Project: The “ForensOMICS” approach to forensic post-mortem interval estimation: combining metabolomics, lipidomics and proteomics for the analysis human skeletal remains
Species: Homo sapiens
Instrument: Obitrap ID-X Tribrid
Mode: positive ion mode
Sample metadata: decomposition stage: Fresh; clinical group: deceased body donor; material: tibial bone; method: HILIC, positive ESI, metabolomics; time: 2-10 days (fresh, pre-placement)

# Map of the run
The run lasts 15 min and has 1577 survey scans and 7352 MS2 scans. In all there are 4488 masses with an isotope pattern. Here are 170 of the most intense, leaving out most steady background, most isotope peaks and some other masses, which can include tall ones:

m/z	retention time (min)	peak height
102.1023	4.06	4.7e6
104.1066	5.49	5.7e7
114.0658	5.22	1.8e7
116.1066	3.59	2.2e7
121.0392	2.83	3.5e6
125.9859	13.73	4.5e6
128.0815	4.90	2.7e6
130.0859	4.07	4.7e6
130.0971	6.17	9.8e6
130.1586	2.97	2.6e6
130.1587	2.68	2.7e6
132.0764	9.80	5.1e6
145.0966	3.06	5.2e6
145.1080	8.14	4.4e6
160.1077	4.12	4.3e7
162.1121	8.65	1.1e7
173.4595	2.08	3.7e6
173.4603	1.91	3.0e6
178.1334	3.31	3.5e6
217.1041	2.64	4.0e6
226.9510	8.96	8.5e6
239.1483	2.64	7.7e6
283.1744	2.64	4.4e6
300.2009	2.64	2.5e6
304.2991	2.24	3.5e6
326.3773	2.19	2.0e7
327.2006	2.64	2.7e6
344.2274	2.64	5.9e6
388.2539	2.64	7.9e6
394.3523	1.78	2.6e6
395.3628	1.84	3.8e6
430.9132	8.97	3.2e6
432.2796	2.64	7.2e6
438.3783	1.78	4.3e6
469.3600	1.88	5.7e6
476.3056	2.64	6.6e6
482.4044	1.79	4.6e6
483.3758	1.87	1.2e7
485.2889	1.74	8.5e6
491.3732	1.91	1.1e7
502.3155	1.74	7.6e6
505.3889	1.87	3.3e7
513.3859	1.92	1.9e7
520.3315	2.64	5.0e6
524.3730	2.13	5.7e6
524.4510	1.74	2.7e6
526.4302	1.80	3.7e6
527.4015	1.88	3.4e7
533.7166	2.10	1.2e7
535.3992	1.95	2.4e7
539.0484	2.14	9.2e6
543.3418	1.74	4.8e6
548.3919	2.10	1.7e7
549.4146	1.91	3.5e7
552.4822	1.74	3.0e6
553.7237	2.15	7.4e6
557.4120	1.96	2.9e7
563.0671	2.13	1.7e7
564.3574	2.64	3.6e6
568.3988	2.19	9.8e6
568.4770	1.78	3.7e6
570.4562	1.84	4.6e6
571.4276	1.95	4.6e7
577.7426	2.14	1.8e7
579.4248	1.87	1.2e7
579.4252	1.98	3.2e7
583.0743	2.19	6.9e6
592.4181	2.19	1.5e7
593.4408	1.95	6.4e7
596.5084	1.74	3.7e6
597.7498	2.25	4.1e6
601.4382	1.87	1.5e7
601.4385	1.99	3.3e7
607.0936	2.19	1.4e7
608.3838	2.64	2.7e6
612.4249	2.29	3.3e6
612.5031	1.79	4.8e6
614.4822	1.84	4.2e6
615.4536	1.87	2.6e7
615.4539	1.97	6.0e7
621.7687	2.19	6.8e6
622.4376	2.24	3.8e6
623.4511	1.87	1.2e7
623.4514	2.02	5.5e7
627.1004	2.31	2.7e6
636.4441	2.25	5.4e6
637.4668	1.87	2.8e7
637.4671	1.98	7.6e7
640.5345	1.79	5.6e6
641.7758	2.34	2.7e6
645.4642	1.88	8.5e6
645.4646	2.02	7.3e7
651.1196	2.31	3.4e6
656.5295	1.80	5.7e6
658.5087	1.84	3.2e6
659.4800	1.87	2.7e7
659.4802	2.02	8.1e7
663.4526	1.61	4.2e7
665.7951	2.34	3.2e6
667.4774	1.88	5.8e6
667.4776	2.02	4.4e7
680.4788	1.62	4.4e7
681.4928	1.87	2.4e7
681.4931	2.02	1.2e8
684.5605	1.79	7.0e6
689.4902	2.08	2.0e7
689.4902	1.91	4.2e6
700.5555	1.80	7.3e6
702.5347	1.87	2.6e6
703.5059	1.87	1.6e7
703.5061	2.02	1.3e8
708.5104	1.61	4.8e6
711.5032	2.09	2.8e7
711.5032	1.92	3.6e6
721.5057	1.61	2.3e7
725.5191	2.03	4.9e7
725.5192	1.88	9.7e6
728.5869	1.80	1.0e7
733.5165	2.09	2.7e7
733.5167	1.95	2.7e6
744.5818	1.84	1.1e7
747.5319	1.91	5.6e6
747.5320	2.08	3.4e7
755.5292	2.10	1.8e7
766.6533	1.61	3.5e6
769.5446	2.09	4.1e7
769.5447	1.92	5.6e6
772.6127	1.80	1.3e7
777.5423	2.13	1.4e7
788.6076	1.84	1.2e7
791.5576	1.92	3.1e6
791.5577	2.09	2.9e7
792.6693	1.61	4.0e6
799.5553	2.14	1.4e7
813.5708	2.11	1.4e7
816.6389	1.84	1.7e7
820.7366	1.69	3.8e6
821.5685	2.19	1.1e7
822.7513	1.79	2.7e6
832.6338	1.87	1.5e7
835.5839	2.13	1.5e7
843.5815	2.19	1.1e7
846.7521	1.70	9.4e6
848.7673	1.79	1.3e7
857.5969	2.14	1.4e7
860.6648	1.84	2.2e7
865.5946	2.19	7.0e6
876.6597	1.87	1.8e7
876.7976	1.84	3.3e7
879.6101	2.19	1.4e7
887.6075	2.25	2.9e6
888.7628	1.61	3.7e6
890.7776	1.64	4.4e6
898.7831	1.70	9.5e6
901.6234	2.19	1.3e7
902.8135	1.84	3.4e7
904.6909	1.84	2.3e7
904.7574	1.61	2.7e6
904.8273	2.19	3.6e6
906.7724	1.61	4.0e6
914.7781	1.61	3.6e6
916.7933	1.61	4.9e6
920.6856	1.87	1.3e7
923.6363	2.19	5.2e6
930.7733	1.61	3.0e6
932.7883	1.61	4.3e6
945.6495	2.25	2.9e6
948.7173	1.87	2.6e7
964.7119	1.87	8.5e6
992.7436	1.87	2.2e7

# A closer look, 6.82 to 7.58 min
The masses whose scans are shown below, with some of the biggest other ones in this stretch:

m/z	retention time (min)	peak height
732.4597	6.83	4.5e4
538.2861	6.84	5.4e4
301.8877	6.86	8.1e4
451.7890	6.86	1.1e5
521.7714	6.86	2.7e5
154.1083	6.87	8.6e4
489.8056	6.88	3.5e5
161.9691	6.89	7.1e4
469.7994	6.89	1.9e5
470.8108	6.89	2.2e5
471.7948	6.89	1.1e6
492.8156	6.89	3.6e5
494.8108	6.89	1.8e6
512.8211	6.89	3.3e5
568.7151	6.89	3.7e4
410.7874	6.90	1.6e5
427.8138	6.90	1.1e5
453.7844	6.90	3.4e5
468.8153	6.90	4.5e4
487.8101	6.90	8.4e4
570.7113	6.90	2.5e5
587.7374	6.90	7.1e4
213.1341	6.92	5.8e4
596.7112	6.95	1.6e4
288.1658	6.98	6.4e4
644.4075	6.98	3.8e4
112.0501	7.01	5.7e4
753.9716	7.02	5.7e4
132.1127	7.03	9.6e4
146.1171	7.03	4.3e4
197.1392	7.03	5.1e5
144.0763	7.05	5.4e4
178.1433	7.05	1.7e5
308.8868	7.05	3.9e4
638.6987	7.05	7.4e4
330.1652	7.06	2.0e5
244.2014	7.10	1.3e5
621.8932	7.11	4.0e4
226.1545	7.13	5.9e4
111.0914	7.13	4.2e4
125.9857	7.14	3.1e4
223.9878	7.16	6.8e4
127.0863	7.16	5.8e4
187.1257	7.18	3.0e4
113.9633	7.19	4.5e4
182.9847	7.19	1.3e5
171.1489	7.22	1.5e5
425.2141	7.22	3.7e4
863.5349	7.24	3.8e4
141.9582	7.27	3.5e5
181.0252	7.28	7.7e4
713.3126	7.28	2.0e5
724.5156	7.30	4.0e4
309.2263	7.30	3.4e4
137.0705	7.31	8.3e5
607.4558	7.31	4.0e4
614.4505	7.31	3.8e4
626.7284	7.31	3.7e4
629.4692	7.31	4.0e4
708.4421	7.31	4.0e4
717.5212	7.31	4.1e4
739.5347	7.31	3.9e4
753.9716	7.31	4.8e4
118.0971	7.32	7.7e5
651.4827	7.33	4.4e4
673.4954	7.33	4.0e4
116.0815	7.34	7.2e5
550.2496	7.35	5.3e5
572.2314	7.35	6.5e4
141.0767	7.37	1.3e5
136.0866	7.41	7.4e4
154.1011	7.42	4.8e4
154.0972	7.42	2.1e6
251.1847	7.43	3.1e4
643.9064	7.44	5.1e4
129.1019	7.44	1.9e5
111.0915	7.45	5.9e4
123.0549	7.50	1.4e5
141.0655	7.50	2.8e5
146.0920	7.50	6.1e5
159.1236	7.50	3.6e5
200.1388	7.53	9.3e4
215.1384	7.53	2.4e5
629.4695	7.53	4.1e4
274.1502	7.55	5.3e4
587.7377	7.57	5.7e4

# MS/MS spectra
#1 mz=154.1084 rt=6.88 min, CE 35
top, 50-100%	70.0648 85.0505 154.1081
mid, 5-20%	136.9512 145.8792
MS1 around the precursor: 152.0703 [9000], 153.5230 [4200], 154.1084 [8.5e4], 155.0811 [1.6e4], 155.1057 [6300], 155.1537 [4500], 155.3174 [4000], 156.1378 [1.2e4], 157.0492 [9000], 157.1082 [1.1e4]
Ion C6H12N5+, likely [M+H]+ of C6H11N5; structure open.
Peak formulas, by exact mass: m/z 70.0648 C4H8N+ loss of C2H4N4 | m/z 154.1081 C6H12N5+ precursor

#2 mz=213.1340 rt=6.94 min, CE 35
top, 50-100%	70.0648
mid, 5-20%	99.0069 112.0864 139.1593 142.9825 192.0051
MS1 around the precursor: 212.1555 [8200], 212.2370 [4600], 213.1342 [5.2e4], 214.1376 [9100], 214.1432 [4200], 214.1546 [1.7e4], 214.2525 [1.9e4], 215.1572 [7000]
Ion formula probably C9H17N4O2+.
Possible structures for C9H16N4O2 [M+H]+ (probability): C#CCNC(CCCN=C(N)N)C(=O)O 0.09 | prop-2-ynyl 2-amino-5-(diaminomethylideneamino)pentanoate, C#CCOC(=O)C(N)CCCN=C(N)N 0.03 | not listed 0.88
Peak formulas, by exact mass: m/z 70.0648 C4H8N+ loss of C5H9N3O2 | m/z 112.0864 C5H10N3+ loss of C4H7NO2

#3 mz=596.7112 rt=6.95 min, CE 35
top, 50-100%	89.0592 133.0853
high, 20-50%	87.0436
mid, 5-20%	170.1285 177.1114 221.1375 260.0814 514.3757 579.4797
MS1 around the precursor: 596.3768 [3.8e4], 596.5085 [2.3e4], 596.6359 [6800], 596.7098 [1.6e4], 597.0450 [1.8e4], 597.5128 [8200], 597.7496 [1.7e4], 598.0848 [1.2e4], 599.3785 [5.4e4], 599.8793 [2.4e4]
No formula scored well. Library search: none. The spectrum may be mixed.

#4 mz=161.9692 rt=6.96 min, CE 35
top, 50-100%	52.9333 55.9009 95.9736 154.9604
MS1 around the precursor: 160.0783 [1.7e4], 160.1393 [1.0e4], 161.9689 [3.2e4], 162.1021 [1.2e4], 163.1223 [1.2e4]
Likely inorganic or metal-containing ion.

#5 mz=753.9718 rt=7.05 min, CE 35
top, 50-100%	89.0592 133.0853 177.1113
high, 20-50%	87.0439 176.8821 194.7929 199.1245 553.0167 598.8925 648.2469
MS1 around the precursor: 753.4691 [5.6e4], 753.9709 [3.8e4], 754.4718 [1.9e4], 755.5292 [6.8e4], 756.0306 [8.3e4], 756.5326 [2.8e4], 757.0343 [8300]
No formula scored well. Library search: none. The spectrum may be mixed.

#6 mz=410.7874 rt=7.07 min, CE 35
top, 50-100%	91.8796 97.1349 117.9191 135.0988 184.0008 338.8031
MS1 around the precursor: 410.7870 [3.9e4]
Likely inorganic or metal-containing ion. This scan alone may not settle the call.

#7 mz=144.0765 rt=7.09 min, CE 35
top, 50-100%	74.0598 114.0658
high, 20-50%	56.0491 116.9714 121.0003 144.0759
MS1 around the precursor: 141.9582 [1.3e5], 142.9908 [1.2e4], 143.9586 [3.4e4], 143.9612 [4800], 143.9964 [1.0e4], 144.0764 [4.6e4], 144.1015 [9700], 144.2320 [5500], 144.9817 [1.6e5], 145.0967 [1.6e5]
Ion C5H10N3O2+, likely [M+H]+ of C5H9N3O2; structure open. The spectrum may be mixed.
Peak formulas, by exact mass: m/z 56.0491 C3H6N+ loss of C2H4N2O2 | m/z 74.0598 C3H8NO+ loss of C2H2N2O | m/z 114.0658 C4H8N3O+ loss of CH2O | m/z 144.0759 C5H10N3O2+ precursor

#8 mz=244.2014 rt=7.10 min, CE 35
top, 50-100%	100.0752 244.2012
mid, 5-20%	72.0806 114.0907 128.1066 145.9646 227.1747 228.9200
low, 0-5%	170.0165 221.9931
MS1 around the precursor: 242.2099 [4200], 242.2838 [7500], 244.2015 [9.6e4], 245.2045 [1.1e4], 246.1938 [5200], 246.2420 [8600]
Ion C12H26N3O2+, likely [M+H]+ of C12H25N3O2; structure open. Class: Carboxylic acids and derivatives.
Possible structures for C12H25N3O2 [M+H]+ (probability): CCC(=O)NCCCCNCCCNC(C)=O (in silico) 0.11 | CCC(=O)NCCCNCCCCNC(C)=O (in silico) 0.05 | not listed 0.84
Peak formulas, by exact mass: m/z 72.0806 C4H10N+ loss of C8H16N2O2 | m/z 100.0752 C5H10NO+ loss of C7H16N2O | m/z 114.0907 C6H12NO+ loss of C6H14N2O | m/z 128.1066 C7H14NO+ loss of C5H12N2O | m/z 227.1747 C12H23N2O2+ loss of NH3 | m/z 244.2012 C12H26N3O2+ precursor

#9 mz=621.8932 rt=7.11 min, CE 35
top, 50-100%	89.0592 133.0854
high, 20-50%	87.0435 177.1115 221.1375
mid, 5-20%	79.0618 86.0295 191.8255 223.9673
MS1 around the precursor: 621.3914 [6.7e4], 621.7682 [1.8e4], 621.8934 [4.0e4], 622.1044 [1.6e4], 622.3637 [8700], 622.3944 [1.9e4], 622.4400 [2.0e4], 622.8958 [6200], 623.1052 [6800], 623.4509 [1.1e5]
No formula scored well. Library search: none. The spectrum may be mixed.

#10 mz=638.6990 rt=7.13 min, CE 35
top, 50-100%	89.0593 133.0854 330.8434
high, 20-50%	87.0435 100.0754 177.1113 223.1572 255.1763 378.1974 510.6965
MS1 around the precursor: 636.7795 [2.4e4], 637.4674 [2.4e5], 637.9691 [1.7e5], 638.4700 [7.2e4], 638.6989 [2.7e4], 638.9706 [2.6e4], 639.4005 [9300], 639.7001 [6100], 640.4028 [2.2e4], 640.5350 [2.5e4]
No formula scored well. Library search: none. The spectrum may be mixed.

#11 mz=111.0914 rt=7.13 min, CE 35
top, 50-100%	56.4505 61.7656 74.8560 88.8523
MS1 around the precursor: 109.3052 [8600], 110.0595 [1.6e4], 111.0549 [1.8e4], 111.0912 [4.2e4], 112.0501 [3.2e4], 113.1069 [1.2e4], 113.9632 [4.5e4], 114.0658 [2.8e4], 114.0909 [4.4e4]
Ion formula C6H11N2+; adduct and structure open. Possibly formed in the source. Much of the strong signal is not assigned to this ion.

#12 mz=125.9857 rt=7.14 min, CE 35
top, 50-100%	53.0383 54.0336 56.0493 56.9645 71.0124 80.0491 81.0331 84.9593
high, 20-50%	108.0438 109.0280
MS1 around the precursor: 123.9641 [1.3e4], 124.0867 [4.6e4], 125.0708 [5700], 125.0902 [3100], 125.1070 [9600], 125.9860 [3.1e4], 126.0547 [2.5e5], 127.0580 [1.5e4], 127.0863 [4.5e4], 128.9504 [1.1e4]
No formula scored well. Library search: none. The spectrum may be mixed.

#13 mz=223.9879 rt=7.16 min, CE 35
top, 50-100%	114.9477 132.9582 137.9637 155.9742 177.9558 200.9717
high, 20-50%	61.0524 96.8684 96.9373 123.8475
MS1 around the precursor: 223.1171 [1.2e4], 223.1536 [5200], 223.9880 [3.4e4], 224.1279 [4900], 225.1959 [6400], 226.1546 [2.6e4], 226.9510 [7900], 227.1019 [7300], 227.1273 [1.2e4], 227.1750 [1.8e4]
Likely inorganic or metal-containing ion.

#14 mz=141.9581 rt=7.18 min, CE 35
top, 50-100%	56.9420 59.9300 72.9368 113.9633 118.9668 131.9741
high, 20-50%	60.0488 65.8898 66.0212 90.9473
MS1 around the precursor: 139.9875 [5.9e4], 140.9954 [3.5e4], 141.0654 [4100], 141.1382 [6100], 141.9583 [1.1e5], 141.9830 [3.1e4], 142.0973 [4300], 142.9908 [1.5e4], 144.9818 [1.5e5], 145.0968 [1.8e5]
Likely inorganic or metal-containing ion.

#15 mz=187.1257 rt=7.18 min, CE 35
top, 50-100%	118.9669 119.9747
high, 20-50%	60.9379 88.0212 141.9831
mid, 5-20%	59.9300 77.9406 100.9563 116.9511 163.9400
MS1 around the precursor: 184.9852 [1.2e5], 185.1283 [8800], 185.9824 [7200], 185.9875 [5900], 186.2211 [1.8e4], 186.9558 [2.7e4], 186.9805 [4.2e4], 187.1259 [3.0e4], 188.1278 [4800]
Likely inorganic or metal-containing ion. The spectrum may be mixed.

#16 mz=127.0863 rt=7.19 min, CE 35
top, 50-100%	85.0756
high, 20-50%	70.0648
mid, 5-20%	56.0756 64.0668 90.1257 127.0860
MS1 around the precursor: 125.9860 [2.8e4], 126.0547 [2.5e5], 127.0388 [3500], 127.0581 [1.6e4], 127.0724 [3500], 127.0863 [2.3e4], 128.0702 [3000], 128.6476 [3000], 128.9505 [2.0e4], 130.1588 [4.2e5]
Ion C6H11N2O+, likely [M+H]+ of C6H10N2O; structure open. The spectrum may be mixed.
Peak formulas, by exact mass: m/z 70.0648 C4H8N+ loss of C2H3NO | m/z 85.0756 C4H9N2+ loss of C2H2O | m/z 127.0860 C6H11N2O+ precursor

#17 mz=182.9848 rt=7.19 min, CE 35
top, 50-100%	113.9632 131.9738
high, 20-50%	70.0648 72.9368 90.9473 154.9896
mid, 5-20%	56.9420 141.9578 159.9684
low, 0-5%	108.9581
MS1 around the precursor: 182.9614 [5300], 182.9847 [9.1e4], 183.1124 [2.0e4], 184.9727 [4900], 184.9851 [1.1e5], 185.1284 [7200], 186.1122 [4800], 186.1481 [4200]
Likely inorganic or metal-containing ion.

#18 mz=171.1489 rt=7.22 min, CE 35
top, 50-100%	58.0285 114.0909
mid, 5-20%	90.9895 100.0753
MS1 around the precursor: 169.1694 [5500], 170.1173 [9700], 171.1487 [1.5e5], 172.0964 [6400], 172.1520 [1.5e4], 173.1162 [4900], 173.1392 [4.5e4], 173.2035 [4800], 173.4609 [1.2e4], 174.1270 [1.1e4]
Ion C9H19N2O+, likely [M+H]+ of C9H18N2O; structure open.
Peak formulas, by exact mass: m/z 58.0285 C2H4NO+ loss of C7H15N | m/z 100.0753 C5H10NO+ loss of C4H9N | m/z 114.0909 C6H12NO+ loss of C3H7N

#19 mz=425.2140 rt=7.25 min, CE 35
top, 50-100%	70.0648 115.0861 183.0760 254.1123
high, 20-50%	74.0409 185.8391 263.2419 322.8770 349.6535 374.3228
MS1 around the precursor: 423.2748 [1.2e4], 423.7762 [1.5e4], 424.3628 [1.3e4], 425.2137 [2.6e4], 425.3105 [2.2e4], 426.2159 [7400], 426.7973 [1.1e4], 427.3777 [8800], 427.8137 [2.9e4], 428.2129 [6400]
Ion C18H29N6O6+, likely [M+H]+ of C18H28N6O6; structure open. This scan alone may not settle the call.
Peak formulas, by exact mass: m/z 70.0648 C4H8N+ | m/z 115.0861 C5H11N2O+ | m/z 183.0760 C8H11N2O3+ | m/z 254.1123 C11H16N3O4+ loss of C7H13N3O2

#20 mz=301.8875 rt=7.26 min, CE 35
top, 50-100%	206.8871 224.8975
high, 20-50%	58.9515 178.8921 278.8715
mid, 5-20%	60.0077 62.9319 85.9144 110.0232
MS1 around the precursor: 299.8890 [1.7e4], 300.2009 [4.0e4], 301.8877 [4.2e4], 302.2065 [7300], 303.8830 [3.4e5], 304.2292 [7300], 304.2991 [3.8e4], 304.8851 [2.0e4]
Likely inorganic or metal-containing ion.

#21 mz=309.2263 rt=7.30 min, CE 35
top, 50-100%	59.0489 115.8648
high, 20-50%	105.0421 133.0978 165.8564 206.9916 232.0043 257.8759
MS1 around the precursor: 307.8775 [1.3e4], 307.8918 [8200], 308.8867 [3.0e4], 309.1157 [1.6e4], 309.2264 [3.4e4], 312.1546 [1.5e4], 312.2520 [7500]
Tentatively PPG (5), CC(O)COC(C)COC(C)COC(C)COC(C)CO (C15H32O6, [M+H]+). Much of the strong signal is not assigned to this ion. The spectrum may be mixed.

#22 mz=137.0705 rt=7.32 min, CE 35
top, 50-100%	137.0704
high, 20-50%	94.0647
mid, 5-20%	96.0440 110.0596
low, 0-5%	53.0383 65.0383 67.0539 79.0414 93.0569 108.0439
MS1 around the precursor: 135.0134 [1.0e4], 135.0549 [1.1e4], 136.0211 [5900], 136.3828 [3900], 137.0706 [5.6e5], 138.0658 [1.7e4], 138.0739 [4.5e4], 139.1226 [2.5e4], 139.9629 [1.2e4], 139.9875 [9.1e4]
Putatively 1-Methylnicotinamide (C7H9N2O, [M]+): C[n+]1cccc(C(N)=O)c1.
Peak formulas, by exact mass: m/z 53.0383 C4H5+ loss of C3H4N2O | m/z 65.0383 C5H5+ loss of C2H4N2O | m/z 67.0539 C5H7+ loss of C2H2N2O | m/z 94.0647 C6H8N+ loss of HNCO | m/z 96.0440 C5H6NO+ loss of C2H3N | m/z 108.0439 C6H6NO+ loss of CH3N | m/z 110.0596 C6H8NO+ loss of HCN | m/z 137.0704 C7H9N2O+ precursor

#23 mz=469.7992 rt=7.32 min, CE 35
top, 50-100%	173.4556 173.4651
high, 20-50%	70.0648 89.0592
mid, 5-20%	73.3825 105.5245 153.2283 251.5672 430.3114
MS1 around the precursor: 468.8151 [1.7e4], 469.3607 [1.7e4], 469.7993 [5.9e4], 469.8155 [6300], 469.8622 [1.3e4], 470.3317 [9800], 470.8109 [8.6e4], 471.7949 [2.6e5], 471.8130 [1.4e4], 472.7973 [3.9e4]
Likely inorganic or metal-containing ion. This scan alone may not settle the call.

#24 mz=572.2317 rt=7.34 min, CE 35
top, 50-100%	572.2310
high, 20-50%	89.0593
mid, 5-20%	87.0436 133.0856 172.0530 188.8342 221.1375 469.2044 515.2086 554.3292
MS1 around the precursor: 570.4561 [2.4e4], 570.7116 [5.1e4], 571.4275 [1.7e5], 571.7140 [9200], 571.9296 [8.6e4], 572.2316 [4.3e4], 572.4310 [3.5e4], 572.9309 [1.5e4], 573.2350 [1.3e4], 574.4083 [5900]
Ion C25H35N5NaO9+, likely [M+Na]+ of C25H35N5O9; structure open. This scan alone may not settle the call. The spectrum may be mixed.
Peak formulas, by exact mass: m/z 87.0436 C4H7O2+ | m/z 89.0593 C4H9O2+ | m/z 133.0856 C6H13O3+ | m/z 221.1375 C10H21O5+ | m/z 515.2086 C23H32N4NaO8+ loss of C2H3NO | m/z 572.2310 C25H35N5NaO9+ precursor

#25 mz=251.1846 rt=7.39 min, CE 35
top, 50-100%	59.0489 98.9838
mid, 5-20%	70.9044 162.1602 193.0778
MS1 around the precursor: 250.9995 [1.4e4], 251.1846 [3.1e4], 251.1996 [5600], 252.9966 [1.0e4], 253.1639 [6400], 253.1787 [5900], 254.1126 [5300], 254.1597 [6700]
Ion formula probably C12H27O5+. This scan alone may not settle the call.

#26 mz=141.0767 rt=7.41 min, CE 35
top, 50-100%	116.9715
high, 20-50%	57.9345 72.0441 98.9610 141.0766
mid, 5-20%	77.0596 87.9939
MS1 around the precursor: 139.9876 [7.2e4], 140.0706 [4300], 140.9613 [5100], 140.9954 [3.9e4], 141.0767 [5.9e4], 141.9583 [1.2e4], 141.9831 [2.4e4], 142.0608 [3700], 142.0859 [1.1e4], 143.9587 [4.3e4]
Ion formula probably C5H9N4O+. This scan alone may not settle the call. Much of the strong signal is not assigned to this ion.

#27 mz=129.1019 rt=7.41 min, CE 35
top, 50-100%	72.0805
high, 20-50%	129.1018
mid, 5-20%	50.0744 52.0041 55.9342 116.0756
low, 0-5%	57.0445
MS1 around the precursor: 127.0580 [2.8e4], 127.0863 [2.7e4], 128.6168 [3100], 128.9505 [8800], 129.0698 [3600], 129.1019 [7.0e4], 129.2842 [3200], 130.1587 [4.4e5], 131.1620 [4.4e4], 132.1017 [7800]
Ion C6H13N2O+, likely [M+H]+ of C6H12N2O; structure open.
Peak formulas, by exact mass: m/z 57.0445 C2H5N2+ loss of C4H8O | m/z 72.0805 C4H10N+ loss of C2H3NO | m/z 129.1018 C6H13N2O+ precursor

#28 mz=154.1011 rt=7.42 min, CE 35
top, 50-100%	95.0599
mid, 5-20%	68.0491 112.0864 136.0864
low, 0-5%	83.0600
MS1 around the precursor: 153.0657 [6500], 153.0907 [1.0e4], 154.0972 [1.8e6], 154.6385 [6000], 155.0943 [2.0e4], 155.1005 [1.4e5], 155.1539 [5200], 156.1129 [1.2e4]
No formula scored well. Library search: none. The spectrum may be mixed.

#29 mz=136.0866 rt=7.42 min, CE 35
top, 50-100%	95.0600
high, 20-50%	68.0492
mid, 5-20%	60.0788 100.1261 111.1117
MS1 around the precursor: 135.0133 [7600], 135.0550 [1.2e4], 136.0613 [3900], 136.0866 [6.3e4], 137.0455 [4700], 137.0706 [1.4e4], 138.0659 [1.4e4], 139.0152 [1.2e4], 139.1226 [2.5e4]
Ion formula C7H10N3+; adduct and structure open.
Peak formulas, by exact mass: m/z 68.0492 C4H6N+ loss of C3H4N2 | m/z 95.0600 C5H7N2+ loss of C2H3N

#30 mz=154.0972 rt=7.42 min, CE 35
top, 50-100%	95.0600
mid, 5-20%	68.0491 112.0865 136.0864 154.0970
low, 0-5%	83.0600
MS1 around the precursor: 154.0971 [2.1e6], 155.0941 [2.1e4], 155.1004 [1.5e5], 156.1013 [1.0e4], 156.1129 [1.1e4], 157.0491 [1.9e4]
[M+H]+, C7H11N3O, CC(O)=NCCc1cnc[nH]1, N-Acetylhistamine [level 2].
Peak formulas, by exact mass: m/z 68.0491 C4H6N+ loss of C3H6N2O | m/z 83.0600 C4H7N2+ loss of C3H5NO | m/z 95.0600 C5H7N2+ loss of C2H5NO | m/z 112.0865 C5H10N3+ loss of C2H2O | m/z 136.0864 C7H10N3+ loss of H2O | m/z 154.0970 C7H12N3O+ precursor

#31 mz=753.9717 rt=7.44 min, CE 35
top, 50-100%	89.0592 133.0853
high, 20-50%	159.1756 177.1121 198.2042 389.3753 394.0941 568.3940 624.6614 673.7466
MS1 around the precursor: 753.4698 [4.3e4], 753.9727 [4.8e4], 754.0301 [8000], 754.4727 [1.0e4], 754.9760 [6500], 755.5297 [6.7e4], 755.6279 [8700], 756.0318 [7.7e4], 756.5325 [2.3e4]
No formula scored well. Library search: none. The spectrum may be mixed.

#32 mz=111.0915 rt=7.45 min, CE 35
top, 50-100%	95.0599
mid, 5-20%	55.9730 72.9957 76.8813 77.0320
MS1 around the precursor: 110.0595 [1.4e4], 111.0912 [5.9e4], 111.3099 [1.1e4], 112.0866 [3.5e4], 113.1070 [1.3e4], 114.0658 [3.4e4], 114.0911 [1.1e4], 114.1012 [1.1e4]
Ion formula C6H11N2+; adduct and structure open.
Peak formulas, by exact mass: m/z 95.0599 C5H7N2+ loss of CH4

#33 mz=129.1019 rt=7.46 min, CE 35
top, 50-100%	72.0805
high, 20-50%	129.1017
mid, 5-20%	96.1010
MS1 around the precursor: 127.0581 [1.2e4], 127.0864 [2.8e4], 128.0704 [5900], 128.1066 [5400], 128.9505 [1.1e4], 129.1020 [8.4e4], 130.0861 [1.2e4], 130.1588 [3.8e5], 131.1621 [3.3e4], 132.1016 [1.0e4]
Ion formula C6H13N2O+; adduct and structure open. This scan alone may not settle the call.
Peak formulas, by exact mass: m/z 72.0805 C4H10N+ loss of C2H3NO | m/z 129.1017 C6H13N2O+ precursor

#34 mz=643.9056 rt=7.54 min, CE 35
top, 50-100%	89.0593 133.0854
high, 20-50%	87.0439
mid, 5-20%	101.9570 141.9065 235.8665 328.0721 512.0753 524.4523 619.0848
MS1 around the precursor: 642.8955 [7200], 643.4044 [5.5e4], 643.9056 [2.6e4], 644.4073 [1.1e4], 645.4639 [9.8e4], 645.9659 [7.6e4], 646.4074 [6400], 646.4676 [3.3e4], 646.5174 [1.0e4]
No formula scored well. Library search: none. The spectrum may be mixed.

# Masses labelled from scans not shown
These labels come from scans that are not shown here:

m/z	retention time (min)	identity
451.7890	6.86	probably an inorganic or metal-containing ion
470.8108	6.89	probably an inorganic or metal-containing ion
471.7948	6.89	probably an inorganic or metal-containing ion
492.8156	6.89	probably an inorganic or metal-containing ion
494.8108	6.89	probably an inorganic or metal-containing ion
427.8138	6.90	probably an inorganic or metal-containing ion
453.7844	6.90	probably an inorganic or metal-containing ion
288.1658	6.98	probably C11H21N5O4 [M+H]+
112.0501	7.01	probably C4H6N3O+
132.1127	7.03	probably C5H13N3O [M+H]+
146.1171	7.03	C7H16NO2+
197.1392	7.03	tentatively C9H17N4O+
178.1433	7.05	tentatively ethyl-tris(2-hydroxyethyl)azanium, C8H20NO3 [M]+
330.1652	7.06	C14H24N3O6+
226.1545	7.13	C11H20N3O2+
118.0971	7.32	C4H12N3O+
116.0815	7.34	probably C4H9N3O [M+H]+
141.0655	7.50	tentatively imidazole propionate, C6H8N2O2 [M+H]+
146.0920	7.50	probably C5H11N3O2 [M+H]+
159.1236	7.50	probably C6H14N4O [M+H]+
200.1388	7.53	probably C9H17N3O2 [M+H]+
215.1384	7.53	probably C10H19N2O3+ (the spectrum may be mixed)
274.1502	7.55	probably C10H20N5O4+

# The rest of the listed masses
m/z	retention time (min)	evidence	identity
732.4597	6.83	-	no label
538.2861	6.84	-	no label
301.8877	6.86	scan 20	probably an inorganic or metal-containing ion
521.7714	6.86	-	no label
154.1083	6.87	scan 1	probably C6H11N5 [M+H]+
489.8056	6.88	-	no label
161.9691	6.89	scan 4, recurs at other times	probably an inorganic or metal-containing ion (perhaps background, or a peak's tail)
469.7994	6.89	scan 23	probably an inorganic or metal-containing ion
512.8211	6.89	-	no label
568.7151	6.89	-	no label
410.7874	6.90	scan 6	probably an inorganic or metal-containing ion
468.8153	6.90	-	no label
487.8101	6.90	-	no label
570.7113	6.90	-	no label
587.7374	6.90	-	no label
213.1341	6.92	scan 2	tentatively C9H17N4O2+
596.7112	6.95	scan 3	no label
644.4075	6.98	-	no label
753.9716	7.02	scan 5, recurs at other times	no label (perhaps background, or a peak's tail)
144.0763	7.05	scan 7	probably C5H9N3O2 [M+H]+ (the spectrum may be mixed)
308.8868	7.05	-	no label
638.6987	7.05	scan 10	no label
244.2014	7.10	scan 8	probably C12H25N3O2 [M+H]+
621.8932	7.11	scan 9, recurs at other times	no label (perhaps background, or a peak's tail)
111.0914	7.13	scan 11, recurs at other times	probably C6H11N2+ (the spectrum may be mixed) (perhaps background, or a peak's tail)
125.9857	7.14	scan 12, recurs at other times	no label (perhaps background, or a peak's tail)
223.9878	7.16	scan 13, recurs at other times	probably an inorganic or metal-containing ion (perhaps background, or a peak's tail)
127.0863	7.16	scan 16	probably C6H10N2O [M+H]+ (the spectrum may be mixed)
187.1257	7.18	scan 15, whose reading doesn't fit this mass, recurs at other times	no label (perhaps background, or a peak's tail)
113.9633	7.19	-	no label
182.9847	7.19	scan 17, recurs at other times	probably an inorganic or metal-containing ion (perhaps background, or a peak's tail)
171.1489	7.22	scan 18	probably C9H18N2O [M+H]+
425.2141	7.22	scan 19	probably C18H28N6O6 [M+H]+
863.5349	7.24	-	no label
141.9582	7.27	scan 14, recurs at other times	probably an inorganic or metal-containing ion (perhaps background, or a peak's tail)
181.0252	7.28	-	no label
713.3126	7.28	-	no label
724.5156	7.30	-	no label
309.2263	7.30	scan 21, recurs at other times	tentatively PPG (5), C15H32O6 [M+H]+ (the spectrum may be mixed), usually a lab contaminant (perhaps background, or a peak's tail)
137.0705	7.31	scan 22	putatively 1-Methylnicotinamide, C7H9N2O [M]+
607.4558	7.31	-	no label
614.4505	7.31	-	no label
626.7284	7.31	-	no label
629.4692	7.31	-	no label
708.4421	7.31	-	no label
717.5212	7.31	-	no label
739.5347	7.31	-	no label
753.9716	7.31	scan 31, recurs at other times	no label (perhaps background, or a peak's tail)
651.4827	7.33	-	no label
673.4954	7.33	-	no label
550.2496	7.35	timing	probably [M+H]+ of the molecule that gives 572.2314 (C25H35N5O9)
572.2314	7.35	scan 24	probably C25H35N5O9 [M+Na]+ (the spectrum may be mixed)
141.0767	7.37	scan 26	tentatively C5H9N4O+ (the spectrum may be mixed)
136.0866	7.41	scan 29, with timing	probably [M+H-H2O]+ of the molecule that gives 154.0972 (putatively N-Acetylhistamine)
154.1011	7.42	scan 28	no label
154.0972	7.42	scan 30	putatively N-Acetylhistamine, C7H11N3O [M+H]+
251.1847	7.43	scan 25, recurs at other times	tentatively C12H27O5+ (perhaps background, or a peak's tail)
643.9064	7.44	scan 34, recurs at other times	no label (perhaps background, or a peak's tail)
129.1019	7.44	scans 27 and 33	probably C6H12N2O [M+H]+
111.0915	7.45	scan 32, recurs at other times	C6H11N2+ (perhaps background, or a peak's tail)
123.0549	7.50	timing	probably [M+H-H2O]+ of the molecule that gives 141.0655 (tentatively imidazole propionate)
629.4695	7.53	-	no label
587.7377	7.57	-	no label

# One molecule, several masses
- At 7.35 min, 2 masses probably come from one molecule, C25H35N5O9: 572.2314 [M+Na]+ and 550.2496 [M+H]+.
- At 7.42 min, 2 masses probably come from one molecule, putatively N-Acetylhistamine (C7H11N3O): 154.0972 [M+H]+ and 136.0866 [M+H-H2O]+.
- At 7.50 min, 2 masses probably come from one molecule, tentatively imidazole propionate (C6H8N2O2): 141.0655 [M+H]+ and 123.0549 [M+H-H2O]+.